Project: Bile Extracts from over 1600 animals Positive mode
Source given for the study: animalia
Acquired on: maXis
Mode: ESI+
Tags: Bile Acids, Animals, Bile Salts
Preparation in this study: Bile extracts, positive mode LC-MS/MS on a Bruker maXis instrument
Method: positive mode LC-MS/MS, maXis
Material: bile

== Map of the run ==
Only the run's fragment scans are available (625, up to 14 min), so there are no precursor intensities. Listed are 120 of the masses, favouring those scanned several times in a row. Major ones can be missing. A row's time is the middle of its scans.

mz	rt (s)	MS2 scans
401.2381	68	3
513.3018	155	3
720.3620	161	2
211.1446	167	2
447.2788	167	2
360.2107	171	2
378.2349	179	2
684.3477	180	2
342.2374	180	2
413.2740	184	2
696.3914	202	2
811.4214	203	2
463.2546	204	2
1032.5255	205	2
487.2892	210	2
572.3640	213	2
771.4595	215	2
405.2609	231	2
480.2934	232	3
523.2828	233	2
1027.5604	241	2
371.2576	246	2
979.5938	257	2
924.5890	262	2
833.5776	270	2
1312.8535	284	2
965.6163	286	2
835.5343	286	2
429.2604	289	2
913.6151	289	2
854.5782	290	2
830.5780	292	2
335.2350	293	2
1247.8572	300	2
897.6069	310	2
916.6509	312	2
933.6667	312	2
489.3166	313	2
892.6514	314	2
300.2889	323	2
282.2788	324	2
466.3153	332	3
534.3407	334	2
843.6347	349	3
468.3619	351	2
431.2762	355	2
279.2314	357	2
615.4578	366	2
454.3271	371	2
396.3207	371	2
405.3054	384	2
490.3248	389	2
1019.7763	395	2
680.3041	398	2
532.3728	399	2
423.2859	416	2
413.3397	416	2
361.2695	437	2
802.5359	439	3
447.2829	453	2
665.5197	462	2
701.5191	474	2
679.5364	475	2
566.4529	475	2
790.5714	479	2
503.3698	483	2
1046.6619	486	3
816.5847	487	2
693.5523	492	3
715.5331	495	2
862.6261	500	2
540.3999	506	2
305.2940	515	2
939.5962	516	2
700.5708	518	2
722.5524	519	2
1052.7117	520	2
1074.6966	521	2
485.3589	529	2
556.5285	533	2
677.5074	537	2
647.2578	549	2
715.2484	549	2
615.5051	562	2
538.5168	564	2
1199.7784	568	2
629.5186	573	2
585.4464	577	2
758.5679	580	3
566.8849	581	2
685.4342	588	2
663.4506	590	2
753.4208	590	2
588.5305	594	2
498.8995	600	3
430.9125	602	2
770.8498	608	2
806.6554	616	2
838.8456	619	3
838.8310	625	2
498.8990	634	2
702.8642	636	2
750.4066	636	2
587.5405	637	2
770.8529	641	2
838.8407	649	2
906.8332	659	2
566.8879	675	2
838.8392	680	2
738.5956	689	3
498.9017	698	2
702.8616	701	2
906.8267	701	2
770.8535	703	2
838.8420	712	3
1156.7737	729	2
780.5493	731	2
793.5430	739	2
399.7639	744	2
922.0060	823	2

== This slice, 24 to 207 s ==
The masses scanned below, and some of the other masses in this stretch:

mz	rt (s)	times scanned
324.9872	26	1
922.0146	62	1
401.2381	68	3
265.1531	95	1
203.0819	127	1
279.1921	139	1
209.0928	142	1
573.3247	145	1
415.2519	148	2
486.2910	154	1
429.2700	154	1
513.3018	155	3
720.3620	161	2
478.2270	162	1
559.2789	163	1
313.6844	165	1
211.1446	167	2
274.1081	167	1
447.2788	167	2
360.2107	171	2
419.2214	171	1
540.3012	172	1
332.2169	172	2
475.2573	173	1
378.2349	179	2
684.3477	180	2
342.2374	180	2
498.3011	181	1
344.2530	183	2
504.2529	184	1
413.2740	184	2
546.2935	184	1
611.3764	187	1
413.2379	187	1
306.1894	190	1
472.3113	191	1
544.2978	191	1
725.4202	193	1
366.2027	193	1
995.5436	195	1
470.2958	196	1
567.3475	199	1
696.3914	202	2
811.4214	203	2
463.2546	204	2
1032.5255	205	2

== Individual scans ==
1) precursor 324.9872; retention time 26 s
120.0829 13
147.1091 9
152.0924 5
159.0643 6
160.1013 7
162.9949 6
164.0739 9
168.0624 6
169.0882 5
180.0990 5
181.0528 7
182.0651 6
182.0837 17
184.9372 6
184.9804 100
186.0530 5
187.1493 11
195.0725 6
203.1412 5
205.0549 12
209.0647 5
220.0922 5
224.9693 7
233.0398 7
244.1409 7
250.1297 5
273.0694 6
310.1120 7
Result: Candidate ion formulas, none certain: C13H10ClN2O2S2+ 0.17. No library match.

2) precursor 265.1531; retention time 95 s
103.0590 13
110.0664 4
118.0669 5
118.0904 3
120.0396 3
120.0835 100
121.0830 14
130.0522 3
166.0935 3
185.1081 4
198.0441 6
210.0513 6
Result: Tentative composition C14H21N2O3+. A better scan would help confirm this. Much of the strong signal is not assigned to this ion.

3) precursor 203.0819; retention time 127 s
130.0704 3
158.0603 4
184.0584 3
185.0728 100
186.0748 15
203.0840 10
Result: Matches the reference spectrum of Vasicinone. Formula C11H10N2O2, ion [M+H]+, structure O=c1c2ccccc2nc2n1CCC2O. Stereochemistry is not determined. Compound class: Organoheterocyclic compounds > Diazanaphthalenes.
Peak assignments:
158.0603 C10H8NO+ (loss of CH3NO)
185.0728 C11H9N2O+ (loss of H2O)
203.0840 precursor

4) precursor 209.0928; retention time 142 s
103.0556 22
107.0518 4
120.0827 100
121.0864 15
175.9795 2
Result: Ion C10H13N2O3+, likely [M+H]+ of C10H12N2O3; structure open. Class: Carboxylic acids and derivatives.
Peak assignments:
103.0556 C8H7+
120.0827 C8H10N+ (loss of C2H3NO3)
Structure candidates for C10H12N2O3 [M+H]+, most likely first:
0.46 N-carbamoylphenylalanine, NC(=O)NC(Cc1ccccc1)C(=O)O
0.54 other

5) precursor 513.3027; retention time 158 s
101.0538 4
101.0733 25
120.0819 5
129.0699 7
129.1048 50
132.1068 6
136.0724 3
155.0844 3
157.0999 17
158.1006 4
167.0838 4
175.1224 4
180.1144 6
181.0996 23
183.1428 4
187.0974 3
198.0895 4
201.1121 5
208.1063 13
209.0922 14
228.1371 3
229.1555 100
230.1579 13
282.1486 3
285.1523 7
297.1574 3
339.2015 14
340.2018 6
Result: Ion C23H41N6O7+, likely [M+H]+ of C23H40N6O7; structure open. Class: Polypeptides. A better scan would help confirm this.
Peak assignments:
120.0819 C8H10N+
129.0699 C10H9+
157.0999 C12H13+
167.0838 C8H11N2O2+
180.1144 C9H14N3O+
181.0996 C9H13N2O2+
209.0922 C10H13N2O3+
229.1555 C11H21N2O3+
285.1523 C7H21N6O6+

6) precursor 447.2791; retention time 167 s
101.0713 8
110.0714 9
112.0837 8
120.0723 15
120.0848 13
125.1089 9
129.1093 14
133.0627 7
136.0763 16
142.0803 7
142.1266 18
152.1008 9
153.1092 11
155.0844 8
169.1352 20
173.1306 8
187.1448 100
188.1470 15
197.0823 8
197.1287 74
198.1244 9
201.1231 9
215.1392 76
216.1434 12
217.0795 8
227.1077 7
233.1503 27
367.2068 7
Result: Low-mass fragments fit 125.1089 C7H13N2+, 101.0713 C4H9N2O+. Formula: undetermined. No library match.

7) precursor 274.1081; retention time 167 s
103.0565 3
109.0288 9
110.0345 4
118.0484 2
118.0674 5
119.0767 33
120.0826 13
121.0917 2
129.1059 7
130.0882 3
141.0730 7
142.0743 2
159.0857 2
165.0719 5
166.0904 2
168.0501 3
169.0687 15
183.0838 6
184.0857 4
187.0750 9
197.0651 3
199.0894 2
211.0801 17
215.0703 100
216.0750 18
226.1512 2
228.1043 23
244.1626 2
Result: Ion C15H16NO4+, likely [M+H]+ of C15H15NO4; structure open.
Peak assignments:
109.0288 C6H5O2+
118.0674 C8H8N+
165.0719 C13H9+
187.0750 C12H11O2+ (loss of C3H5NO2)
215.0703 C13H11O3+ (loss of C2H5NO)
228.1043 C14H14NO2+ (loss of CH2O2)

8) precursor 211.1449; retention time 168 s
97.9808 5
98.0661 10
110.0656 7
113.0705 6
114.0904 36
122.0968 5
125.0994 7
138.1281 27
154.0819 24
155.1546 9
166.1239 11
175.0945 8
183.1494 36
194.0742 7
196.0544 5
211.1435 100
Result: Tentatively Cyclo(proline-leucine), CC(C)CC1NC(=O)C2CCCN2C1=O or a related isomer (C11H18N2O2, [M+H]+). Class: Carboxylic acids and derivatives.
Peak assignments:
113.0705 C5H9N2O+ (loss of C6H10O)
114.0904 C6H12NO+ (loss of C5H7NO)
122.0968 C8H12N+ (loss of C3H7NO2)
138.1281 C9H16N+ (loss of C2H3NO2)
155.1546 C9H19N2+ (loss of C2O2)
166.1239 C10H16NO+ (loss of CH3NO)
183.1494 C10H19N2O+ (loss of CO)
211.1435 precursor
Structure candidates for C11H18N2O2 [M+H]+, most likely first:
0.34 Cyclo(proline-leucine), CC(C)CC1NC(=O)C2CCCN2C1=O
0.66 other

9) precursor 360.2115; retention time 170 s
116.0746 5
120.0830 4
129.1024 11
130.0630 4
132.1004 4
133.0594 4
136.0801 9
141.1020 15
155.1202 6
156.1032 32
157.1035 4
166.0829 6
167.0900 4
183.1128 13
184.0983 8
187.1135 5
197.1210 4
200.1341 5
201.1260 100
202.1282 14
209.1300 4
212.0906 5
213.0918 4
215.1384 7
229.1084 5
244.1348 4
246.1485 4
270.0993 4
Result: Ion C16H30N3O6+, likely [M+H]+ of C16H29N3O6; structure open.
Peak assignments:
120.0830 C8H10N+
129.1024 C6H13N2O+
133.0594 C4H9N2O3+
141.1020 C7H13N2O+
155.1202 C8H15N2O+
156.1032 C8H14NO2+
166.0829 C4H12N3O4+
183.1128 C9H15N2O2+
184.0983 C9H14NO3+
187.1135 C13H15O+
209.1300 C11H17N2O2+
215.1384 C10H19N2O3+
229.1084 C11H17O5+

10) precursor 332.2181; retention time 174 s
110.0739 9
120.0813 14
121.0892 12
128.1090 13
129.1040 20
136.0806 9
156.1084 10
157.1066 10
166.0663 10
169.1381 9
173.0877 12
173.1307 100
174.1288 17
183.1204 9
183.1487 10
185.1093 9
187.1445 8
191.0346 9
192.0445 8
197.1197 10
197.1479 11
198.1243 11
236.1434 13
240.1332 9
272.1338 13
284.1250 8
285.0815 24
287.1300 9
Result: Tentative composition C15H30N3O5+. A better scan would help confirm this.
Peak assignments:
120.0813 C8H10N+
128.1090 C7H14NO+
129.1040 C6H13N2O+
166.0663 C12H8N+
173.1307 C8H17N2O2+
174.1288 C12H16N+
183.1487 C10H19N2O+
185.1093 C12H13N2+
187.1445 C9H19N2O2+
197.1197 C11H17O3+
198.1243 C9H16N3O2+
Structure candidates for C15H29N3O5 [M+H]+, most likely first:
0.17 Thr-Val-Ile, CCC(C)C(NC(=O)C(NC(=O)C(N)C(C)O)C(C)C)C(=O)O
0.08 Thr-Val-Leu, CC(C)CC(NC(=O)C(NC(=O)C(N)C(C)O)C(C)C)C(=O)O
0.04 Ser-Ile-Ile, CCC(C)C(NC(=O)C(NC(=O)C(N)CO)C(C)CC)C(=O)O
0.71 other

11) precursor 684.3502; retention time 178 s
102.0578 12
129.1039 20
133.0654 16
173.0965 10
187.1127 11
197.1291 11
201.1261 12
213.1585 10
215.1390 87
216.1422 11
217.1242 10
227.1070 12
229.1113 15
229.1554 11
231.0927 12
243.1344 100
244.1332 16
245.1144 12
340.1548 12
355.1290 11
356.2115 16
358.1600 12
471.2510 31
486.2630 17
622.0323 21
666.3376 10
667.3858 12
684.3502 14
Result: Candidate ion formulas, none certain: C36H50N3O10+ 0.12. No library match.

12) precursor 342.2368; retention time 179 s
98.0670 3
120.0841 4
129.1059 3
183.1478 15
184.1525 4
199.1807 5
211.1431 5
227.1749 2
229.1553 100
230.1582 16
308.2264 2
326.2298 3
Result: [M+H]+ of C17H31N3O4: diprotin A, CCC(C)C(N)C(=O)N1CCCC1C(=O)NC(C(=O)O)C(C)CC, or an isomer much like it.
Peak assignments:
183.1478 C10H19N2O+
199.1807 C11H23N2O+
211.1431 C11H19N2O2+
229.1553 C11H21N2O3+
Structure candidates for C17H31N3O4 [M+H]+, most likely first:
0.39 diprotin A, CCC(C)C(N)C(=O)N1CCCC1C(=O)NC(C(=O)O)C(C)CC
0.06 Ile-Pro-Leu, CCC(C)C(N)C(=O)N1CCCC1C(=O)NC(CC(C)C)C(=O)O
0.05 Leu-Pro-Ile, CCC(C)C(NC(=O)C1CCCN1C(=O)C(N)CC(C)C)C(=O)O
0.50 other

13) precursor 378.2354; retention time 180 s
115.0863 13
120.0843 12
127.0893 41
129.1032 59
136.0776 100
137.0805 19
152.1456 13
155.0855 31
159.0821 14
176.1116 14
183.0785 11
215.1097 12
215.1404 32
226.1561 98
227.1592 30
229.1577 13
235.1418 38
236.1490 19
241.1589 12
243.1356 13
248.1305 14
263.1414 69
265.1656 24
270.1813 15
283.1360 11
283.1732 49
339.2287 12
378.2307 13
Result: Low-mass fragments fit 152.1456 C10H18N+, 115.0863 C5H11N2O+. Formula: undetermined. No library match.

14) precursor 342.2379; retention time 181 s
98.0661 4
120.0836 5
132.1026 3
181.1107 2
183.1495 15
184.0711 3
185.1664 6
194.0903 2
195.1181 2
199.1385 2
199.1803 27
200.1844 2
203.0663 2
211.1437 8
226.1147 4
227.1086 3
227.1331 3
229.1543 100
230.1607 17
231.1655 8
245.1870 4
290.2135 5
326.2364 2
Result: Tentatively diprotin A, CCC(C)C(N)C(=O)N1CCCC1C(=O)NC(C(=O)O)C(C)CC or a related isomer (C17H31N3O4, [M+H]+). Class: Carboxylic acids and derivatives.
Peak assignments:
183.1495 C10H19N2O+
185.1664 C10H21N2O+
199.1803 C11H23N2O+
211.1437 C11H19N2O2+
229.1543 C11H21N2O3+
Structure candidates for C17H31N3O4 [M+H]+, most likely first:
0.26 diprotin A, CCC(C)C(N)C(=O)N1CCCC1C(=O)NC(C(=O)O)C(C)CC
0.74 other

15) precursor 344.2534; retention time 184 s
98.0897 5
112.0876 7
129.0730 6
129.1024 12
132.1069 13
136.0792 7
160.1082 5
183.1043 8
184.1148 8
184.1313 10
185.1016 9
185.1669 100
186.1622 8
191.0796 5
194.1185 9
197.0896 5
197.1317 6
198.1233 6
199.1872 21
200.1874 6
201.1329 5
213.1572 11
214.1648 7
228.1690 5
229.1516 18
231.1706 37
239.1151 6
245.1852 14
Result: Tentative composition C17H34N3O4+.
Peak assignments:
112.0876 C5H10N3+
129.1024 C6H13N2O+
160.1082 C6H14N3O2+
184.1148 C13H14N+
185.1669 C10H21N2O+
197.1317 C15H17+
198.1233 C9H16N3O2+
228.1690 C11H22N3O2+
231.1706 C11H23N2O3+
245.1852 C12H25N2O3+ (loss of C5H9NO)
Structure candidates for C17H33N3O4 [M+H]+, most likely first:
0.15 Leu-Val-Ile, CCC(C)C(NC(=O)C(NC(=O)C(N)CC(C)C)C(C)C)C(=O)O
0.11 Ile-Val-Ile, CCC(C)C(N)C(=O)NC(C(=O)NC(C(=O)O)C(C)CC)C(C)C
0.09 Ile-Val-Leu, CCC(C)C(N)C(=O)NC(C(=O)NC(CC(C)C)C(=O)O)C(C)C
0.07 Leu-Val-Leu, CC(C)CC(N)C(=O)NC(C(=O)NC(CC(C)C)C(=O)O)C(C)C
0.06 Val-Ile-Ile, CCC(C)C(NC(=O)C(NC(=O)C(N)C(C)C)C(C)CC)C(=O)O
0.52 other

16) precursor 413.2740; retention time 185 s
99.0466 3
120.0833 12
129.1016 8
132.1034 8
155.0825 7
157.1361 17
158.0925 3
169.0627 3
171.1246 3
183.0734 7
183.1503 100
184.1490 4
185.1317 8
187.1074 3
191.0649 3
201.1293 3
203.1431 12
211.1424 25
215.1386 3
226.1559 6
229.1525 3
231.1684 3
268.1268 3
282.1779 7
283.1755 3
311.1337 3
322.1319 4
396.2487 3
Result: Tentative composition C20H37N4O5+.
Peak assignments:
129.1016 C6H13N2O+
132.1034 C6H14NO2+
155.0825 C7H11N2O2+
183.1503 C10H19N2O+
185.1317 C14H17+
203.1431 C14H19O+
226.1559 C11H20N3O2+

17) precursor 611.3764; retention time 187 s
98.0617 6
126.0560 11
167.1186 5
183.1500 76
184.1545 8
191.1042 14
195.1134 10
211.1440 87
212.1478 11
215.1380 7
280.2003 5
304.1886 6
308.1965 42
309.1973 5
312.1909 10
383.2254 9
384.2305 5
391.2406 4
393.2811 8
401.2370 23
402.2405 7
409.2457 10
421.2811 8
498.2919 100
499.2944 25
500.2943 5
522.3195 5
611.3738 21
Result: Tentative composition C29H51N6O8+.
Peak assignments:
98.0617 C5H8NO+
126.0560 C6H8NO2+
167.1186 C9H15N2O+
183.1500 C10H19N2O+
195.1134 C10H15N2O2+
211.1440 C11H19N2O2+
383.2254 C13H31N6O7+
391.2406 C18H35N2O7+
498.2919 C23H40N5O7+
522.3195 C27H44N3O7+ (loss of C2H7N3O)
611.3738 precursor

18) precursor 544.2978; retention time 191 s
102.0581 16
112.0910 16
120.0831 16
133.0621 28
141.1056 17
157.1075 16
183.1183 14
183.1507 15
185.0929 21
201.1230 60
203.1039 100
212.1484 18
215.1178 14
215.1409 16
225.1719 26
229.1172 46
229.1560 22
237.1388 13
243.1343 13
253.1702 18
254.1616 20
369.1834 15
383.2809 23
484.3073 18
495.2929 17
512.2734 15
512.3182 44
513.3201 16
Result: Ion C24H42N5O9+, likely [M+H]+ of C24H41N5O9; structure open. A better scan would help confirm this.
Peak assignments:
120.0831 C8H10N+
133.0621 C4H9N2O3+
157.1075 C6H13N4O+
183.1183 C14H15+
183.1507 C10H19N2O+
185.0929 C8H13N2O3+
201.1230 C9H17N2O3+
203.1039 C8H15N2O4+
215.1178 C13H15N2O+
215.1409 C10H19N2O3+
225.1719 C11H21N4O+
229.1560 C11H21N2O3+
237.1388 C16H17N2+
243.1343 C11H19N2O4+
253.1702 C17H21N2+
369.1834 C21H25N2O4+
512.2734 C23H38N5O8+ (loss of CH4O)

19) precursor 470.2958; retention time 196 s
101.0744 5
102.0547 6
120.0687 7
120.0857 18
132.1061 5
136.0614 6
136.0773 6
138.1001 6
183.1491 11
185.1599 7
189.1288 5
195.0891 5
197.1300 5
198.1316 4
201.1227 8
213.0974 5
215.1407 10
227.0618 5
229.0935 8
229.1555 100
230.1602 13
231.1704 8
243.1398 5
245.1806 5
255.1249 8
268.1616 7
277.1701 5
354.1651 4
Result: Tentative composition C22H40N5O6+. This ion alone may not settle the call.
Peak assignments:
102.0547 C4H8NO2+
136.0773 C8H10NO+
183.1491 C10H19N2O+
189.1288 C13H17O+
197.1300 C10H17N2O2+
213.0974 C8H13N4O3+
215.1407 C10H19N2O3+
229.0935 C8H13N4O4+
229.1555 C11H21N2O3+
231.1704 C11H23N2O3+
243.1398 C16H19O2+
268.1616 C8H22N5O5+
354.1651 C16H24N3O6+

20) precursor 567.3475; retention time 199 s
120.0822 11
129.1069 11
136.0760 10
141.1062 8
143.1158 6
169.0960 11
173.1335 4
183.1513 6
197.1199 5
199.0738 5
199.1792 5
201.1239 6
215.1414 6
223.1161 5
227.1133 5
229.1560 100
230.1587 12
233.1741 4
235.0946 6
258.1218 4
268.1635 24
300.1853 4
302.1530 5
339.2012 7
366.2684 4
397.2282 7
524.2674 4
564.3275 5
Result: Ion C27H47N6O7+, likely [M+H]+ of C27H46N6O7; structure open. A better scan would help confirm this.
Peak assignments:
120.0822 C8H10N+
136.0760 C8H10NO+
173.1335 C13H17+
183.1513 C10H19N2O+
201.1239 C9H17N2O3+
229.1560 C11H21N2O3+

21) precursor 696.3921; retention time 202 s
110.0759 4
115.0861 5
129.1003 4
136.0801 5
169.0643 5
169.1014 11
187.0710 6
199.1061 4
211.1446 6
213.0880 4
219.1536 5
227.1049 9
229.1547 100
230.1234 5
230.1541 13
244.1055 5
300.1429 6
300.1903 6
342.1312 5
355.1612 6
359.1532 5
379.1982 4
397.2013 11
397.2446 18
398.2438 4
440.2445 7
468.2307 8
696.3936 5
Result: Tentative composition C32H54N7O10+.
Peak assignments:
115.0861 C5H11N2O+
169.0643 C12H9O+
169.1014 C13H13+
187.0710 C7H11N2O4+
211.1446 C11H19N2O2+
229.1547 C11H21N2O3+
230.1541 C15H20NO+
696.3936 precursor
Structure candidates for C32H53N7O10 [M+H]+, most likely first:
0.10 CC(C)CC(NC(=O)C1CCCN1C(=O)C(NC(=O)C1CCCN1C(=O)C(CCC(=O)O)NC(=O)C(C)NC(=O)C(C)N)C(C)C)C(=O)O
0.90 other

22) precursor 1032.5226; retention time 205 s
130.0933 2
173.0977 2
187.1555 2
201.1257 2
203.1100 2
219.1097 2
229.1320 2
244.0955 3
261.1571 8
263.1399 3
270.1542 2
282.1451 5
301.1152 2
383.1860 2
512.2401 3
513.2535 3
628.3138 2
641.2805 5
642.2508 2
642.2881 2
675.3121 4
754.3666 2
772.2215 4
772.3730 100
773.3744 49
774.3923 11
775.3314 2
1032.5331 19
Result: Tentative composition C52H83NNaO14S2+. This ion alone may not settle the call.

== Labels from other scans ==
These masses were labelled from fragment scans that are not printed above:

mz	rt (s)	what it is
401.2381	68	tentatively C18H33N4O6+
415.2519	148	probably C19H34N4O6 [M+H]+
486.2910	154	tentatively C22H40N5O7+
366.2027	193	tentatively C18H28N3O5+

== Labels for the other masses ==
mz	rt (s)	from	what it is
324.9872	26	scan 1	unlabelled
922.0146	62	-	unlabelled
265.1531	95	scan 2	tentatively C14H21N2O3+ (the spectrum may be mixed)
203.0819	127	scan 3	putatively Vasicinone, C11H10N2O2 [M+H]+
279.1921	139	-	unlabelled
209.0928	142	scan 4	probably C10H12N2O3 [M+H]+
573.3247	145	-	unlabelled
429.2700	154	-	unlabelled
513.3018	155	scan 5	probably C23H40N6O7 [M+H]+
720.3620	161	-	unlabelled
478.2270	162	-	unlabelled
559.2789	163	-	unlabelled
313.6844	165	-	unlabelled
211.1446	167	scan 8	tentatively Cyclo(proline-leucine) or an isomer, C11H18N2O2 [M+H]+
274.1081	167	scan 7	probably C15H15NO4 [M+H]+
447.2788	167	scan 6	unlabelled
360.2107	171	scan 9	probably C16H29N3O6 [M+H]+
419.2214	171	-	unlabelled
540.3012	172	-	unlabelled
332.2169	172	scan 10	tentatively C15H30N3O5+
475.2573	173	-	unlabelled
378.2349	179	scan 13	unlabelled
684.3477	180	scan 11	unlabelled
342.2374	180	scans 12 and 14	diprotin A or an isomer, C17H31N3O4 [M+H]+
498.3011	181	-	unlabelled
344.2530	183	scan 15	tentatively C17H34N3O4+
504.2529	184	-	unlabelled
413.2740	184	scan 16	tentatively C20H37N4O5+
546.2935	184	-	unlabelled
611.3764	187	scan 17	tentatively C29H51N6O8+
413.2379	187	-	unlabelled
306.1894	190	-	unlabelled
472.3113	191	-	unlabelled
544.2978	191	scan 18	probably C24H41N5O9 [M+H]+
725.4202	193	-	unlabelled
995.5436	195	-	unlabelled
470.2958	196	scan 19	tentatively C22H40N5O6+
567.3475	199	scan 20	probably C27H46N6O7 [M+H]+
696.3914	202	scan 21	tentatively C32H54N7O10+
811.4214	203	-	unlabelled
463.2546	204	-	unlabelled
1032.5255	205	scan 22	tentatively C52H83NNaO14S2+